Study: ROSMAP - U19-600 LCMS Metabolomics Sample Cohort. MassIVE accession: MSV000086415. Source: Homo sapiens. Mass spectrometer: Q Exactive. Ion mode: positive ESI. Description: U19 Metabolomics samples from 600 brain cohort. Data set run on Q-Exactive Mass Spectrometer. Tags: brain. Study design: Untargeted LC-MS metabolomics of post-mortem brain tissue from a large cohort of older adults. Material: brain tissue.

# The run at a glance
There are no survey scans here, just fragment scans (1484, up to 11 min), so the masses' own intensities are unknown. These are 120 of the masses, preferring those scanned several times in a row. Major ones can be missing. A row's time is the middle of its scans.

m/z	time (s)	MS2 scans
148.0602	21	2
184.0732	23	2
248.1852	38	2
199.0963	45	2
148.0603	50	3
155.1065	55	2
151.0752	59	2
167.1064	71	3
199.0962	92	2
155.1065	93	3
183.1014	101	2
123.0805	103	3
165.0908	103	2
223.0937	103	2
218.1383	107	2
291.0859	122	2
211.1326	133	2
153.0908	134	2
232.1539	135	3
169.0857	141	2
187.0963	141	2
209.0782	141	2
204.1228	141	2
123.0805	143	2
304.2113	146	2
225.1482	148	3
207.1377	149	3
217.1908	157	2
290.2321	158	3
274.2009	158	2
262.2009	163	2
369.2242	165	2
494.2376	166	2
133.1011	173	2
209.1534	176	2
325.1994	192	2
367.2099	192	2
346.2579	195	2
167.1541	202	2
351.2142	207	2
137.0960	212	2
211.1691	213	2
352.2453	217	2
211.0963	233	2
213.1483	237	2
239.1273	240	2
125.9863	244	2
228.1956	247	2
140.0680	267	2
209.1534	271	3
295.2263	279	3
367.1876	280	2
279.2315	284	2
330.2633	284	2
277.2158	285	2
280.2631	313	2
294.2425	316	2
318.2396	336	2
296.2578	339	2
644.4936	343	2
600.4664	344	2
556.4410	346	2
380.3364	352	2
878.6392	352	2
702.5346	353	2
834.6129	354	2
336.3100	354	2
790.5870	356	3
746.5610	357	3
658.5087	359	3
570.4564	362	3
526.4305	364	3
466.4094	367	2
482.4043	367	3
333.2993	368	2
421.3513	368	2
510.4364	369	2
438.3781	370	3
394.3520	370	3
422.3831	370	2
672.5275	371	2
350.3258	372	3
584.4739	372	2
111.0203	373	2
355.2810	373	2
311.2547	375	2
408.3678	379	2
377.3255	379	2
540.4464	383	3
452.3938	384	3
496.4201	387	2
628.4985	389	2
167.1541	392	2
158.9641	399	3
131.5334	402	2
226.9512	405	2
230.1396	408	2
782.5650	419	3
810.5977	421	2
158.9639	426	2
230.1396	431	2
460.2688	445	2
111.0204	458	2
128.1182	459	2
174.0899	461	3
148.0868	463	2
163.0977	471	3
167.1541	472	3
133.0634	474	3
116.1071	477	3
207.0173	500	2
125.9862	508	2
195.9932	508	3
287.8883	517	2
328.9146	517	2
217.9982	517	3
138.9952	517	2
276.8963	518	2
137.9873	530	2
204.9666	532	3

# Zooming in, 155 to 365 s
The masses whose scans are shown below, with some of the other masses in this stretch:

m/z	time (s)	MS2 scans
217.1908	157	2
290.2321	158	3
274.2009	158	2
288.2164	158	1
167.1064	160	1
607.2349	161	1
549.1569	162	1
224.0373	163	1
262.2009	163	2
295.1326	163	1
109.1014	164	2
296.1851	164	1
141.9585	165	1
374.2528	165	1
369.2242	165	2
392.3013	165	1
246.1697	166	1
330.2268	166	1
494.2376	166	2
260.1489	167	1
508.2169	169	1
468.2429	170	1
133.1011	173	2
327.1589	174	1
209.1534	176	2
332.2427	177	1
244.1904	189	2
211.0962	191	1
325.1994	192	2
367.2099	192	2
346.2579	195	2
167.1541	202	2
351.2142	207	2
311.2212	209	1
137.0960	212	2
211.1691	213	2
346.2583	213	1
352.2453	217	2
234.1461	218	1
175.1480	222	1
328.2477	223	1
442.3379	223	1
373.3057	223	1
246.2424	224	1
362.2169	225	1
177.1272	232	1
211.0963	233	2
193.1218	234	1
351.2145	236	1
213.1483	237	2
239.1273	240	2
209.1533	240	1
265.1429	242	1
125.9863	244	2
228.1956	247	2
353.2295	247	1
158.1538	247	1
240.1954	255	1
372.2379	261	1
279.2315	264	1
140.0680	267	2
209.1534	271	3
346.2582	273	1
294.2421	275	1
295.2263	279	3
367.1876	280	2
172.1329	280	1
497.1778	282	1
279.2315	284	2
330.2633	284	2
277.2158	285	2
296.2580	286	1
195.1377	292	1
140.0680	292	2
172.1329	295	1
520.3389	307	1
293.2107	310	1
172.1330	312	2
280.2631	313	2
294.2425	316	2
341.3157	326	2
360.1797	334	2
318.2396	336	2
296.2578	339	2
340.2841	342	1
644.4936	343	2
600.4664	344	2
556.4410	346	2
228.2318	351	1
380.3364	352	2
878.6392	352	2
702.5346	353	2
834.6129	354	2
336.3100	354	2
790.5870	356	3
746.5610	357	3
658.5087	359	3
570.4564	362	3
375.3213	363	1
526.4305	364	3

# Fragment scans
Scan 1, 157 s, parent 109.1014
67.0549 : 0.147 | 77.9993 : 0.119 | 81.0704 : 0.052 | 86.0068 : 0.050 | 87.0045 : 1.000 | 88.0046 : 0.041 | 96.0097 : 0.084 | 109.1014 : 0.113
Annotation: Composition C8H13+; not identified further. This scan alone may not settle the call. Some main peaks are unassigned, so the spectrum may be mixed.

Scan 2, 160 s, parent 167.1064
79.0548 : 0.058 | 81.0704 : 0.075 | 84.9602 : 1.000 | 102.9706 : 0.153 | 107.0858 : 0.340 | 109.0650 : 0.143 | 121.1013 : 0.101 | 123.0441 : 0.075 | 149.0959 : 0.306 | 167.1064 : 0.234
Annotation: Ion C10H15O2+, likely [M+H]+ of C10H14O2; structure open.

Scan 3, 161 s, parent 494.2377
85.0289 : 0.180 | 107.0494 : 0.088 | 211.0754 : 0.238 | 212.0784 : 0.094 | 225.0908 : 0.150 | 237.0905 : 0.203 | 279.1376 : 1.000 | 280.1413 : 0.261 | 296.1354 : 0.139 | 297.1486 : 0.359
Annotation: Ion C25H36NO9+, likely [M+NH4]+ of C25H32O9; structure open.

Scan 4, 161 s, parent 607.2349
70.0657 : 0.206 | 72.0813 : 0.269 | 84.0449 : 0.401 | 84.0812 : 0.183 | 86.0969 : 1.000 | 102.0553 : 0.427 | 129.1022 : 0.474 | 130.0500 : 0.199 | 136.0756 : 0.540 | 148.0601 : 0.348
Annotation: Low-mass fragments fit 136.0756 C8H10NO+, 130.0500 C5H8NO3+, 129.1022 C6H13N2O+, 102.0553 C4H8NO2+, 86.0969 C5H12N+, 84.0812 C5H10N+, 84.0449 C4H6NO+. No confident formula. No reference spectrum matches.

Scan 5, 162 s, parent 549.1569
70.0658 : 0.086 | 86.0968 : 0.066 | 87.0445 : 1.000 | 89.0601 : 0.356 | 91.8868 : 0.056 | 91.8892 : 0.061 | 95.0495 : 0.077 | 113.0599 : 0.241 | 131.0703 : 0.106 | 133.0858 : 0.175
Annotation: Ion formula probably C24H30NaO13+. The call may need more than this one scan.
Assigned peaks: 87.0445: C4H7O2+; 89.0601: C4H9O2+; 95.0495: C6H7O+; 113.0599: C6H9O2+; 131.0703: C6H11O3+; 133.0858: C6H13O3+
Chance of each structure for C24H30O13 [M+Na]+: 0.14 COc1cc(C(=O)OCC2OC(Oc3cc(OC)c(OC)c(OC)c3)C(O)C(O)C2O)cc(OC)c1O; 0.86 none of these

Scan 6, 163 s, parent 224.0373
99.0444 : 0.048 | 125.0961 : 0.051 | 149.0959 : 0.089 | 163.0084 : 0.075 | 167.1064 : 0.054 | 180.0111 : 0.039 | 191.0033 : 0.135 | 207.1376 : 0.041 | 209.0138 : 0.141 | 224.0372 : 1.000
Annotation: Ion C10H10NO3S+, likely [M+H]+ of C10H9NO3S; structure open. This scan alone may not settle the call.
Assigned peaks: 99.0444: C5H7O2+ (C5H3NOS lost); 163.0084: C8H5NOS+•; 180.0111: C8H6NO2S+ (C2H4O lost); 191.0033: C9H5NO2S+•; 209.0138: C9H7NO3S+•; 224.0372: C10H10NO3S+ precursor

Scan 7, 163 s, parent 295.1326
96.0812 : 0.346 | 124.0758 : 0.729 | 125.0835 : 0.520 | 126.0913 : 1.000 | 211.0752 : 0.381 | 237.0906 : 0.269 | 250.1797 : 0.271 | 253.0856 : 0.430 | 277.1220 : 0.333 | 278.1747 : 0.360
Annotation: Losses from the precursor: H2O to 277.1220, C3H6 to 253.0856. Low-mass fragments fit 126.0913 C7H12NO+, 124.0758 C7H10NO+, 96.0812 C6H10N+. No confident formula. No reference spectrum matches.

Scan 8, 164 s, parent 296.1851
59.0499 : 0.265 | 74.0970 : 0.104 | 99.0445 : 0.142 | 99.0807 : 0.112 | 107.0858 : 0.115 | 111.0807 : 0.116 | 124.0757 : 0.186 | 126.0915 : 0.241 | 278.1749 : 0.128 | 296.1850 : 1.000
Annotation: Composition C16H26NO4+; not identified further. This scan alone may not settle the call.
Assigned peaks: 59.0499: C3H7O+; 74.0970: C4H12N+; 99.0445: C5H7O2+ (C11H19NO2 lost); 99.0807: C6H11O+ (C10H15NO3 lost); 107.0858: C8H11+ (C8H15NO4 lost); 111.0807: C7H11O+ (C9H15NO3 lost); 124.0757: C7H10NO+ (C9H16O3 lost); 126.0915: C7H12NO+ (C9H14O3 lost); 278.1749: C16H24NO3+ (H2O lost); 296.1850: C16H26NO4+ precursor

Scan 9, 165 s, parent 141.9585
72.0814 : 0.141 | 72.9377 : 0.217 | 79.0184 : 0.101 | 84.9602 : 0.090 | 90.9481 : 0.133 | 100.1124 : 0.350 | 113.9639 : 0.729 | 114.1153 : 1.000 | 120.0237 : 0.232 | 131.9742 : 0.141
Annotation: Likely iron adduct ion: FeC3H4NO2+.

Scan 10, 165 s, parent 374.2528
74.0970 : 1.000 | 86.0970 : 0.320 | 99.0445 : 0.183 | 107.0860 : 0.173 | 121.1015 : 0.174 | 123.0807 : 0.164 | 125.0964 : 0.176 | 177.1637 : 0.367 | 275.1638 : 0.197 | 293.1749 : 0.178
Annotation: Ion formula probably C19H36NO6+.
Assigned peaks: 74.0970: C4H12N+; 86.0970: C5H12N+; 99.0445: C5H7O2+; 107.0860: C8H11+; 121.1015: C9H13+; 123.0807: C8H11O+; 125.0964: C8H13O+; 177.1637: C13H21+ (C6H15NO6 lost); 275.1638: C17H23O3+; 293.1749: C17H25O4+

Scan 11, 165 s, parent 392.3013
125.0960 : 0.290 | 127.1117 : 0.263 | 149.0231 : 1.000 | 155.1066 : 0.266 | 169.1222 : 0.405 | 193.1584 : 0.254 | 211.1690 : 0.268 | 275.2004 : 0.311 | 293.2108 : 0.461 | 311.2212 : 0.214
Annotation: Low-mass fragments fit 169.1222 C10H17O2+, 155.1066 C9H15O2+, 127.1117 C8H15O+, 125.0960 C8H13O+. No confident formula. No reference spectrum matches.

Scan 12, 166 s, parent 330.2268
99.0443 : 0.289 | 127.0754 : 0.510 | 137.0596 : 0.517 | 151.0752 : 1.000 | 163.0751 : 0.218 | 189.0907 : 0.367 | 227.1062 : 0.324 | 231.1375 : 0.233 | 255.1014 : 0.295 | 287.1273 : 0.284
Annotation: Ion C17H32NO5+, likely [M+NH4]+ of C17H28O5; structure open. This scan alone may not settle the call.
Assigned peaks: 99.0443: C5H7O2+; 127.0754: C7H11O2+; 137.0596: C8H9O2+; 151.0752: C9H11O2+; 163.0751: C10H11O2+; 231.1375: C15H19O2+
Chance of each structure for C17H28O5 [M+NH4]+: 0.17 Arteether, CCOC1OC2OC3(C)CCC4C(C)CCC(C1C)C24OO3; 0.83 none of these

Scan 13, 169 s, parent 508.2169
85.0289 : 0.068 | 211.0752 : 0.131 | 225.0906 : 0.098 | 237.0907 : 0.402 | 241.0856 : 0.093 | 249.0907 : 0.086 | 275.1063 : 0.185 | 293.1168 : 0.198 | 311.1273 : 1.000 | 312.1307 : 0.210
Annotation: Ion C25H34NO10+, likely [M+NH4]+ of C25H30O10; structure open. Likely class: Diarylheptanoids.
Assigned peaks: 85.0289: C4H5O2+; 211.0752: C14H11O2+; 225.0906: C15H13O2+; 237.0907: C16H13O2+; 241.0856: C15H13O3+; 249.0907: C17H13O2+; 275.1063: C19H15O2+; 311.1273: C19H19O4+ (C6H15NO6 lost)

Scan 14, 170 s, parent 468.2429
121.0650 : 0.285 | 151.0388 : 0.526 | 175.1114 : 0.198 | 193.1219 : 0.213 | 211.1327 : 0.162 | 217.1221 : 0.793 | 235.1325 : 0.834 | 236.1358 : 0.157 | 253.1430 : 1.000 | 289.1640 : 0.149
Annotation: Ion C20H38NO11+, likely [M+NH4]+ of C20H34O11; structure open.
Assigned peaks: 121.0650: C8H9O+; 151.0388: C8H7O3+; 175.1114: C12H15O+; 193.1219: C12H17O2+; 211.1327: C12H19O3+; 217.1221: C14H17O2+; 235.1325: C14H19O3+; 253.1430: C14H21O4+; 289.1640: C14H25O6+ (C6H13NO5 lost)

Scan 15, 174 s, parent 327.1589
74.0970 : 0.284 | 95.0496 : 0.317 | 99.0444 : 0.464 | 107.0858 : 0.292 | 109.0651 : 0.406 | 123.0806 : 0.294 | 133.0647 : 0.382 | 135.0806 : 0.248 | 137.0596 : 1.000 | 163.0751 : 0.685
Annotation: Composition C20H23O4+; not identified further.
Assigned peaks: 95.0496: C6H7O+; 99.0444: C5H7O2+; 107.0858: C8H11+; 109.0651: C7H9O+; 123.0806: C8H11O+; 133.0647: C9H9O+ (C11H14O3 lost); 135.0806: C9H11O+ (C11H12O3 lost); 137.0596: C8H9O2+ (C12H14O2 lost); 163.0751: C10H11O2+ (C10H12O2 lost)

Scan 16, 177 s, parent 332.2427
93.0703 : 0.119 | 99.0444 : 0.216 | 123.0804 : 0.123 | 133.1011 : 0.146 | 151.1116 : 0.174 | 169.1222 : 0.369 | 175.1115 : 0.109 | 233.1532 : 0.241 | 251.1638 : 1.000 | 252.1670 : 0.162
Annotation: Ion C17H34NO5+, likely [M+NH4]+ of C17H30O5; structure open.
Assigned peaks: 93.0703: C7H9+; 99.0444: C5H7O2+; 123.0804: C8H11O+; 133.1011: C10H13+; 151.1116: C10H15O+; 169.1222: C10H17O2+ (C7H17NO3 lost); 175.1115: C12H15O+; 233.1532: C15H21O2+; 251.1638: C15H23O3+

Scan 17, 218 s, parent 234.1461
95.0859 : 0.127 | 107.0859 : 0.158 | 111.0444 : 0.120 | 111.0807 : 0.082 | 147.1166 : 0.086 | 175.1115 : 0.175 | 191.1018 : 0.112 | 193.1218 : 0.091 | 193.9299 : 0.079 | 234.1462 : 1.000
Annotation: Composition C12H21NNaO2+; not identified further. This ion alone may not settle the call.
Assigned peaks: 95.0859: C7H11+ (C5H10NNaO2 lost); 107.0859: C8H11+ (C4H10NNaO2 lost); 111.0444: C6H7O2+ (C6H14NNa lost); 111.0807: C7H11O+ (C5H10NNaO lost); 147.1166: C11H15+; 175.1115: C12H15O+; 193.1218: C12H17O2+; 234.1462: C12H21NNaO2+ precursor

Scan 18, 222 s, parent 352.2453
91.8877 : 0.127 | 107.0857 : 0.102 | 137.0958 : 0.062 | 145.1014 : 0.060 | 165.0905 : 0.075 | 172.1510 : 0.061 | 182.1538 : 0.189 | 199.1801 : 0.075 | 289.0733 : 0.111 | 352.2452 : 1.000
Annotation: Composition C18H35NNaO4+; not identified further. This ion alone may not settle the call.
Assigned peaks: 107.0857: C8H11+; 137.0958: C9H13O+; 145.1014: C11H13+; 165.0905: C10H13O2+; 182.1538: C11H20NO+ (C7H15NaO3 lost); 352.2452: C18H35NNaO4+ precursor

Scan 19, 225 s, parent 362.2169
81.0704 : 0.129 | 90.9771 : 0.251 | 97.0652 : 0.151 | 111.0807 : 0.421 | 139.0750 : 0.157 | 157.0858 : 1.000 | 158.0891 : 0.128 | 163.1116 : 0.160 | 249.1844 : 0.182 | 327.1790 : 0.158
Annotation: Ion C17H32NO7+, likely [M+NH4]+ of C17H28O7; structure open.
Assigned peaks: 81.0704: C6H9+; 97.0652: C6H9O+; 111.0807: C7H11O+; 139.0750: C8H11O2+; 157.0858: C8H13O3+; 163.1116: C11H15O+; 249.1844: C16H25O2+
Chance of each structure for C17H28O7 [M+NH4]+: 0.28 Monic acid A, CC(=CC(=O)O)CC1OCC(CC2OC2C(C)C(C)O)C(O)C1O; 0.72 none of these

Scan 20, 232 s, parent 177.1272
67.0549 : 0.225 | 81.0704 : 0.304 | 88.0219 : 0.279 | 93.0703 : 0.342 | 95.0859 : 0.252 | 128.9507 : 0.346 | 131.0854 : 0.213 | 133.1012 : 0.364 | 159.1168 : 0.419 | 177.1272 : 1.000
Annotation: Composition C12H17O+; not identified further.
Assigned peaks: 67.0549: C5H7+ (C7H10O lost); 81.0704: C6H9+ (C6H8O lost); 93.0703: C7H9+ (C5H8O lost); 95.0859: C7H11+ (C5H6O lost); 131.0854: C10H11+ (C2H6O lost); 133.1012: C10H13+ (C2H4O lost); 159.1168: C12H15+ (H2O lost); 177.1272: C12H17O+ precursor

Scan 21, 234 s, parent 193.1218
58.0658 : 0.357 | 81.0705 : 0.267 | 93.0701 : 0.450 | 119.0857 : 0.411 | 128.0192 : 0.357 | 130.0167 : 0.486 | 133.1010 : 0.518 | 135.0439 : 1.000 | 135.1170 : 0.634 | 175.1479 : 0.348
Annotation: Ion C12H17O2+, likely [M+H]+ of C12H16O2; structure open.
Assigned peaks: 81.0705: C6H9+ (C6H8O2 lost); 93.0701: C7H9+ (C5H8O2 lost); 119.0857: C9H11+ (C3H6O2 lost); 133.1010: C10H13+ (C2H4O2 lost); 135.0439: C8H7O2+ (C4H10 lost); 135.1170: C10H15+ (C2H2O2 lost)
Chance of each structure for C12H16O2 [M+H]+: 0.33 Benzyl isovalerate, CC(C)CC(=O)OCc1ccccc1; 0.67 none of these

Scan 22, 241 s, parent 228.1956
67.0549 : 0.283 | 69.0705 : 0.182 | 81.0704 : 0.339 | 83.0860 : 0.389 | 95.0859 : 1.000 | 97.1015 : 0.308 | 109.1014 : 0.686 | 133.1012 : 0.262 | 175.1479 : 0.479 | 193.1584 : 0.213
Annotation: Composition C13H26NO2+; not identified further. Likely class: Fatty Acyls.
Assigned peaks: 67.0549: C5H7+ (C8H19NO2 lost); 69.0705: C5H9+ (C8H17NO2 lost); 81.0704: C6H9+ (C7H17NO2 lost); 83.0860: C6H11+ (C7H15NO2 lost); 95.0859: C7H11+ (C6H15NO2 lost); 97.1015: C7H13+ (C6H13NO2 lost); 109.1014: C8H13+ (C5H13NO2 lost); 133.1012: C10H13+; 175.1479: C13H19+ (2 H2O + NH3 lost); 193.1584: C13H21O+ (H2O + NH3 lost)

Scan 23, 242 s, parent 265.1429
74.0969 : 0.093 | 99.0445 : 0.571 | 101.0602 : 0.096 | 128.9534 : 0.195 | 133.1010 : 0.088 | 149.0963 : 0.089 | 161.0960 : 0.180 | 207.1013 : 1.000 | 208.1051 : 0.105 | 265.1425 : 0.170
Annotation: Composition C15H21O4+; not identified further.
Assigned peaks: 99.0445: C5H7O2+ (C10H14O2 lost); 101.0602: C5H9O2+ (C10H12O2 lost); 133.1010: C10H13+ (C5H8O4 lost); 149.0963: C10H13O+ (C5H8O3 lost); 161.0960: C11H13O+ (C4H8O3 lost); 207.1013: C12H15O3+ (C3H6O lost); 265.1425: C15H21O4+ precursor

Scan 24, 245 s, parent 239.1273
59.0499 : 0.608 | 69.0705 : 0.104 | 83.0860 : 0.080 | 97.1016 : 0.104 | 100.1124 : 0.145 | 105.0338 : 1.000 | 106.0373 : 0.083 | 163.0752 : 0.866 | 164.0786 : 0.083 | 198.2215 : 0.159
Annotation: Ion C13H19O4+, likely [M+H]+ of C13H18O4; structure open. Likely class: Benzene and substituted derivatives.
Assigned peaks: 59.0499: C3H7O+ (C10H12O3 lost); 69.0705: C5H9+ (C8H10O4 lost); 83.0860: C6H11+ (C7H8O4 lost); 97.1016: C7H13+ (C6H6O4 lost); 105.0338: C7H5O+ (C6H14O3 lost); 163.0752: C10H11O2+ (C3H8O2 lost)

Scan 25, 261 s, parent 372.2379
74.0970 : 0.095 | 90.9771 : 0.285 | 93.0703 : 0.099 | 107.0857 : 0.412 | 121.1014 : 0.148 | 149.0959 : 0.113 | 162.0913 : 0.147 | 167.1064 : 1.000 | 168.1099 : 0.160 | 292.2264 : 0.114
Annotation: Ion C19H34NO6+, likely [M+NH4]+ of C19H30O6; structure open.
Assigned peaks: 93.0703: C7H9+; 107.0857: C8H11+; 121.1014: C9H13+; 149.0959: C10H13O+; 162.0913: C10H12NO+; 167.1064: C10H15O2+; 292.2264: C18H30NO2+ (CH4O4 lost)

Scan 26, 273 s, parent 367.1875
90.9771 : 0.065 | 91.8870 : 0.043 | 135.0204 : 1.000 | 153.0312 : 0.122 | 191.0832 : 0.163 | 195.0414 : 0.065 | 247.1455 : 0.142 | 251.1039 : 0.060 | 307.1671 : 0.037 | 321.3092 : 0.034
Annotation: Ion C18H32KO5+, likely [M+K]+ of C18H32O5; structure open. This ion alone may not settle the call.
Assigned peaks: 135.0204: C6H8KO+; 153.0312: C6H10KO2+; 191.0832: C10H16KO+ (C8H16O4 lost); 195.0414: C8H12KO3+ (C10H20O2 lost); 247.1455: C14H24KO+ (C4H8O4 lost); 251.1039: C12H20KO3+ (C6H12O2 lost)

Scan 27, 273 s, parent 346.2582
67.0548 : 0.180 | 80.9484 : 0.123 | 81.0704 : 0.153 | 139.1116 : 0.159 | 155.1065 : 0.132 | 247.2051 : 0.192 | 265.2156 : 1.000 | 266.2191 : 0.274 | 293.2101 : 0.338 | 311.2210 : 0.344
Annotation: Ion C18H36NO5+, likely [M+NH4]+ of C18H32O5; structure open.
Assigned peaks: 67.0548: C5H7+; 81.0704: C6H9+; 139.1116: C9H15O+; 155.1065: C9H15O2+ (C9H21NO3 lost); 247.2051: C17H27O+; 265.2156: C17H29O2+; 311.2210: C18H31O4+ (H2O + NH3 lost)

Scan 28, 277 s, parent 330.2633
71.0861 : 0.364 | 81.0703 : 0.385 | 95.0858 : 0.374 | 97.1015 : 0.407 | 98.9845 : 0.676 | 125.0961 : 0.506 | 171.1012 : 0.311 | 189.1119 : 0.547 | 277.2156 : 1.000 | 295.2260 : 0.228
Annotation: Ion C18H36NO4+, likely [M+NH4]+ of C18H32O4; structure open.
Assigned peaks: 71.0861: C5H11+; 81.0703: C6H9+; 95.0858: C7H11+; 97.1015: C7H13+; 125.0961: C8H13O+; 171.1012: C9H15O3+ (C9H21NO lost); 189.1119: C9H17O4+ (C9H19N lost); 277.2156: C18H29O2+ (2 H2O + NH3 lost); 295.2260: C18H31O3+ (H2O + NH3 lost)

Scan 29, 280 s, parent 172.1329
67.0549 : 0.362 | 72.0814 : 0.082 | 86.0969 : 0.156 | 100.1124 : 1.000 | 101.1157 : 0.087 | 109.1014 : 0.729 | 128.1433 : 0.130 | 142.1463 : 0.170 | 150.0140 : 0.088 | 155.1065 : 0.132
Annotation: Composition C9H18NO2+; not identified further.
Assigned peaks: 67.0549: C5H7+ (C4H11NO2 lost); 109.1014: C8H13+ (CH5NO2 lost); 155.1065: C9H15O2+ (NH3 lost)

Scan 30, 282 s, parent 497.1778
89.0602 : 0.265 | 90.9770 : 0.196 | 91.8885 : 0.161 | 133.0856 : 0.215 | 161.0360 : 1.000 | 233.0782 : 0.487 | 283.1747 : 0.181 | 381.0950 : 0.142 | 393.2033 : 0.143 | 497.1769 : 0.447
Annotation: Ion C25H30NaO9+, likely [M+Na]+ of C25H30O9; structure open. Likely class: Benzene and substituted derivatives. This ion alone may not settle the call.
Assigned peaks: 89.0602: C4H9O2+; 133.0856: C6H13O3+; 233.0782: C11H14NaO4+; 381.0950: C19H18NaO7+ (C6H12O2 lost); 497.1769: C25H30NaO9+ precursor

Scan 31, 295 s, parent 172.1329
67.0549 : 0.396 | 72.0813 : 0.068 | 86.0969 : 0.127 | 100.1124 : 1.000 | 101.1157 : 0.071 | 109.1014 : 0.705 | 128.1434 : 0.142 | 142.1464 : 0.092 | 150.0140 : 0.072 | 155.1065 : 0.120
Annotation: Composition C9H18NO2+; not identified further.
Assigned peaks: 67.0549: C5H7+ (C4H11NO2 lost); 109.1014: C8H13+ (CH5NO2 lost); 155.1065: C9H15O2+ (NH3 lost)

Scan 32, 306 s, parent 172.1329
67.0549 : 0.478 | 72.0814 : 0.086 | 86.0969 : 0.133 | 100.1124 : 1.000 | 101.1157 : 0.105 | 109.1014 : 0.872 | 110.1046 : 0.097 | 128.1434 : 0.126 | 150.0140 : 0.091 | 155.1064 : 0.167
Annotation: Composition C9H18NO2+; not identified further.
Assigned peaks: 67.0549: C5H7+ (C4H11NO2 lost); 109.1014: C8H13+ (CH5NO2 lost); 155.1064: C9H15O2+ (NH3 lost)

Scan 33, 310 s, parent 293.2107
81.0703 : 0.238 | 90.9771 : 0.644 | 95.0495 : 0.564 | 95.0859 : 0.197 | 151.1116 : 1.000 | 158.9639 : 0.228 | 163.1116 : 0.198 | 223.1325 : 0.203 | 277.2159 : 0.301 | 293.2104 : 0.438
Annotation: Composition C18H29O3+; not identified further.
Assigned peaks: 81.0703: C6H9+; 95.0495: C6H7O+ (C12H22O2 lost); 95.0859: C7H11+ (C11H18O3 lost); 151.1116: C10H15O+ (C8H14O2 lost); 163.1116: C11H15O+ (C7H14O2 lost); 223.1325: C13H19O3+ (C5H10 lost); 293.2104: C18H29O3+ precursor

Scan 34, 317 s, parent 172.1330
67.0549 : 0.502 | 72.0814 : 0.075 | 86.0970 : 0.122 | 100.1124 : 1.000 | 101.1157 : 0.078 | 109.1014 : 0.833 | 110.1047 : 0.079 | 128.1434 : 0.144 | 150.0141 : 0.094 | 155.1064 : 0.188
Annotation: Composition C9H18NO2+; not identified further.
Assigned peaks: 67.0549: C5H7+ (C4H11NO2 lost); 109.1014: C8H13+ (CH5NO2 lost); 155.1064: C9H15O2+ (NH3 lost)

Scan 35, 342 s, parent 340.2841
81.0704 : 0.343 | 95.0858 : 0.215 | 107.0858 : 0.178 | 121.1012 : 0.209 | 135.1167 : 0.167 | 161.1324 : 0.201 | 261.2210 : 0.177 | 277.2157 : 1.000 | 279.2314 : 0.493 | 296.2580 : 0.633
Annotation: Composition C20H38NO3+; not identified further.
Assigned peaks: 81.0704: C6H9+; 95.0858: C7H11+; 107.0858: C8H11+; 121.1012: C9H13+; 135.1167: C10H15+; 161.1324: C12H17+; 261.2210: C18H29O+; 277.2157: C18H29O2+; 279.2314: C18H31O2+ (C2H7NO lost); 296.2580: C18H34NO2+ (C2H4O lost)

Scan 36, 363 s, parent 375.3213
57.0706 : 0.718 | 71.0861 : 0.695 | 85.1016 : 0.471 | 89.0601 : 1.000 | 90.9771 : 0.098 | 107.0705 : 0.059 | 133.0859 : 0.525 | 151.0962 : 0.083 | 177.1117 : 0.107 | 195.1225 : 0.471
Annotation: Low-mass fragments fit 133.0859 C6H13O3+, 107.0705 C4H11O3+, 89.0601 C4H9O2+, 85.1016 C6H13+. No confident formula. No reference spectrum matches.

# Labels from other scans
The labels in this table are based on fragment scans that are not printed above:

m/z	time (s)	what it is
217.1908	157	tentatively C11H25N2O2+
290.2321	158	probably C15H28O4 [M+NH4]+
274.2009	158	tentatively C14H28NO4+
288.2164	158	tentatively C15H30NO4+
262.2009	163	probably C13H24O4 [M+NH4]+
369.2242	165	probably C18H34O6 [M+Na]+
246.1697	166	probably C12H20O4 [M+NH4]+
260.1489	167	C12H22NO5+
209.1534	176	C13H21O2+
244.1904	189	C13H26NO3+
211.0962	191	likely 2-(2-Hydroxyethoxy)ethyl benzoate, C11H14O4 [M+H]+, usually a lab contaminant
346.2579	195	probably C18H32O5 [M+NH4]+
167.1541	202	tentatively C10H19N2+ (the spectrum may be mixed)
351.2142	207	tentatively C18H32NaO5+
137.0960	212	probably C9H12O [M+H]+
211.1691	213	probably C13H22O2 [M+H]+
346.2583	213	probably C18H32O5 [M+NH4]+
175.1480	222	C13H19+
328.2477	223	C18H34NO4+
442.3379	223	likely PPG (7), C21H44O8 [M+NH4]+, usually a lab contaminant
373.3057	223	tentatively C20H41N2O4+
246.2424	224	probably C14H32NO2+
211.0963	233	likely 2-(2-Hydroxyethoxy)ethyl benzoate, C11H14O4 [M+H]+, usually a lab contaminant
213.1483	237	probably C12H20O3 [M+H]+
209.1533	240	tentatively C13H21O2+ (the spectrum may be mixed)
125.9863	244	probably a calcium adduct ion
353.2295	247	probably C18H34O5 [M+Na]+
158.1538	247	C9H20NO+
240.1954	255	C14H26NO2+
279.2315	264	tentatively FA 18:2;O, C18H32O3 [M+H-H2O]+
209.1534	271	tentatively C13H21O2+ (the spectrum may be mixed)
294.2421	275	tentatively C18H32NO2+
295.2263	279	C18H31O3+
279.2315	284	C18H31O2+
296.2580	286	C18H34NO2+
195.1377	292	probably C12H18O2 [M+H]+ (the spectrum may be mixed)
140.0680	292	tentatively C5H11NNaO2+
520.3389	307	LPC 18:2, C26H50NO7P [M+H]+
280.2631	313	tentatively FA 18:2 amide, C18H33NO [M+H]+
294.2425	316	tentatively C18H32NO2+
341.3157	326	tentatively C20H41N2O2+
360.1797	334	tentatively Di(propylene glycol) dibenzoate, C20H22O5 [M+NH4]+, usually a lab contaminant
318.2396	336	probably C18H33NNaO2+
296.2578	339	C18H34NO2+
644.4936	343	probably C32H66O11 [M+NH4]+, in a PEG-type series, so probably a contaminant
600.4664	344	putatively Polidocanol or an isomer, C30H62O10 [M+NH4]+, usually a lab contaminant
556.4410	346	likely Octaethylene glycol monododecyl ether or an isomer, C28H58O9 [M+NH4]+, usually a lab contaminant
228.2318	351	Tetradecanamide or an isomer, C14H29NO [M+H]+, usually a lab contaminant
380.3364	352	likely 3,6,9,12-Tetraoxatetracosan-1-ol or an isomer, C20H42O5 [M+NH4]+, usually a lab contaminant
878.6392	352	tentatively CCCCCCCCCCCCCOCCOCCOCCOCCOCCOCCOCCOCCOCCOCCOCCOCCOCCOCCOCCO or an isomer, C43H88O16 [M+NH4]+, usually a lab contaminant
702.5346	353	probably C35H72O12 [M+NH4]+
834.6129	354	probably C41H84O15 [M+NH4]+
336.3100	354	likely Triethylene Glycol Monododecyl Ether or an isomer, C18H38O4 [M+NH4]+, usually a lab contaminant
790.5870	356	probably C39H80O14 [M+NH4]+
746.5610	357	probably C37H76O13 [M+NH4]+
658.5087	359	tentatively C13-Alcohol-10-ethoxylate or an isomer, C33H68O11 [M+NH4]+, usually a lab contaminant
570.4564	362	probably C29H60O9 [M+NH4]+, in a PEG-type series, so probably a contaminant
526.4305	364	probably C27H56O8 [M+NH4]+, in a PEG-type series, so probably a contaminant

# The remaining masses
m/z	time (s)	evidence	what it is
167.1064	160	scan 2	probably C10H14O2 [M+H]+
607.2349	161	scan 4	no label
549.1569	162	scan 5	tentatively C24H30NaO13+
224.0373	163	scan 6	probably C10H9NO3S [M+H]+
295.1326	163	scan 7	no label
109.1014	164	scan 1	probably C8H13+ (the spectrum may be mixed)
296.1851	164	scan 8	probably C16H26NO4+
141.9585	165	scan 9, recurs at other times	probably an iron adduct ion (perhaps background, or a peak's tail)
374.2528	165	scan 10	tentatively C19H36NO6+
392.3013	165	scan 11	no label
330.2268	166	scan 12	probably C17H28O5 [M+NH4]+
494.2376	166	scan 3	probably C25H32O9 [M+NH4]+
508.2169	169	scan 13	probably C25H30O10 [M+NH4]+
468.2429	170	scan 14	probably C20H34O11 [M+NH4]+
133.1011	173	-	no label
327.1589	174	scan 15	C20H23O4+
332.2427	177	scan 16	probably C17H30O5 [M+NH4]+
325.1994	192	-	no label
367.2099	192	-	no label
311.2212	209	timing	probably [M+H-H2O]+ of the molecule that gives 346.2583 (C18H32O5)
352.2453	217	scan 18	probably C18H35NNaO4+
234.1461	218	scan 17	probably C12H21NNaO2+
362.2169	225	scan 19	probably C17H28O7 [M+NH4]+
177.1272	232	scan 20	C12H17O+
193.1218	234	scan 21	probably C12H16O2 [M+H]+
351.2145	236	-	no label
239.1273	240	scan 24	probably C13H18O4 [M+H]+
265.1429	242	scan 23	C15H21O4+
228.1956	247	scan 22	C13H26NO2+
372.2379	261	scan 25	probably C19H30O6 [M+NH4]+
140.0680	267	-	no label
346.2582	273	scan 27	probably C18H32O5 [M+NH4]+
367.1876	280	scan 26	probably C18H32O5 [M+K]+
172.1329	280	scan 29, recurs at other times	C9H18NO2+ (perhaps background, or a peak's tail)
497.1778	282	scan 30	probably C25H30O9 [M+Na]+
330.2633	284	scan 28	probably C18H32O4 [M+NH4]+
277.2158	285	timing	probably [M+H-2H2O]+ of the molecule that gives 330.2633 (C18H32O4)
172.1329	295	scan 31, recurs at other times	C9H18NO2+ (perhaps background, or a peak's tail)
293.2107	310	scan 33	C18H29O3+
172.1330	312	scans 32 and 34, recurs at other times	C9H18NO2+ (perhaps background, or a peak's tail)
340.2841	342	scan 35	C20H38NO3+
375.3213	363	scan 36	no label

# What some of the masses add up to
- At 213 s, 2 masses probably come from one molecule, C18H32O5: 346.2583 [M+NH4]+ and 311.2212 [M+H-H2O]+.
- At 284 s, 2 masses probably come from one molecule, C18H32O4: 330.2633 [M+NH4]+ and 277.2158 [M+H-2H2O]+.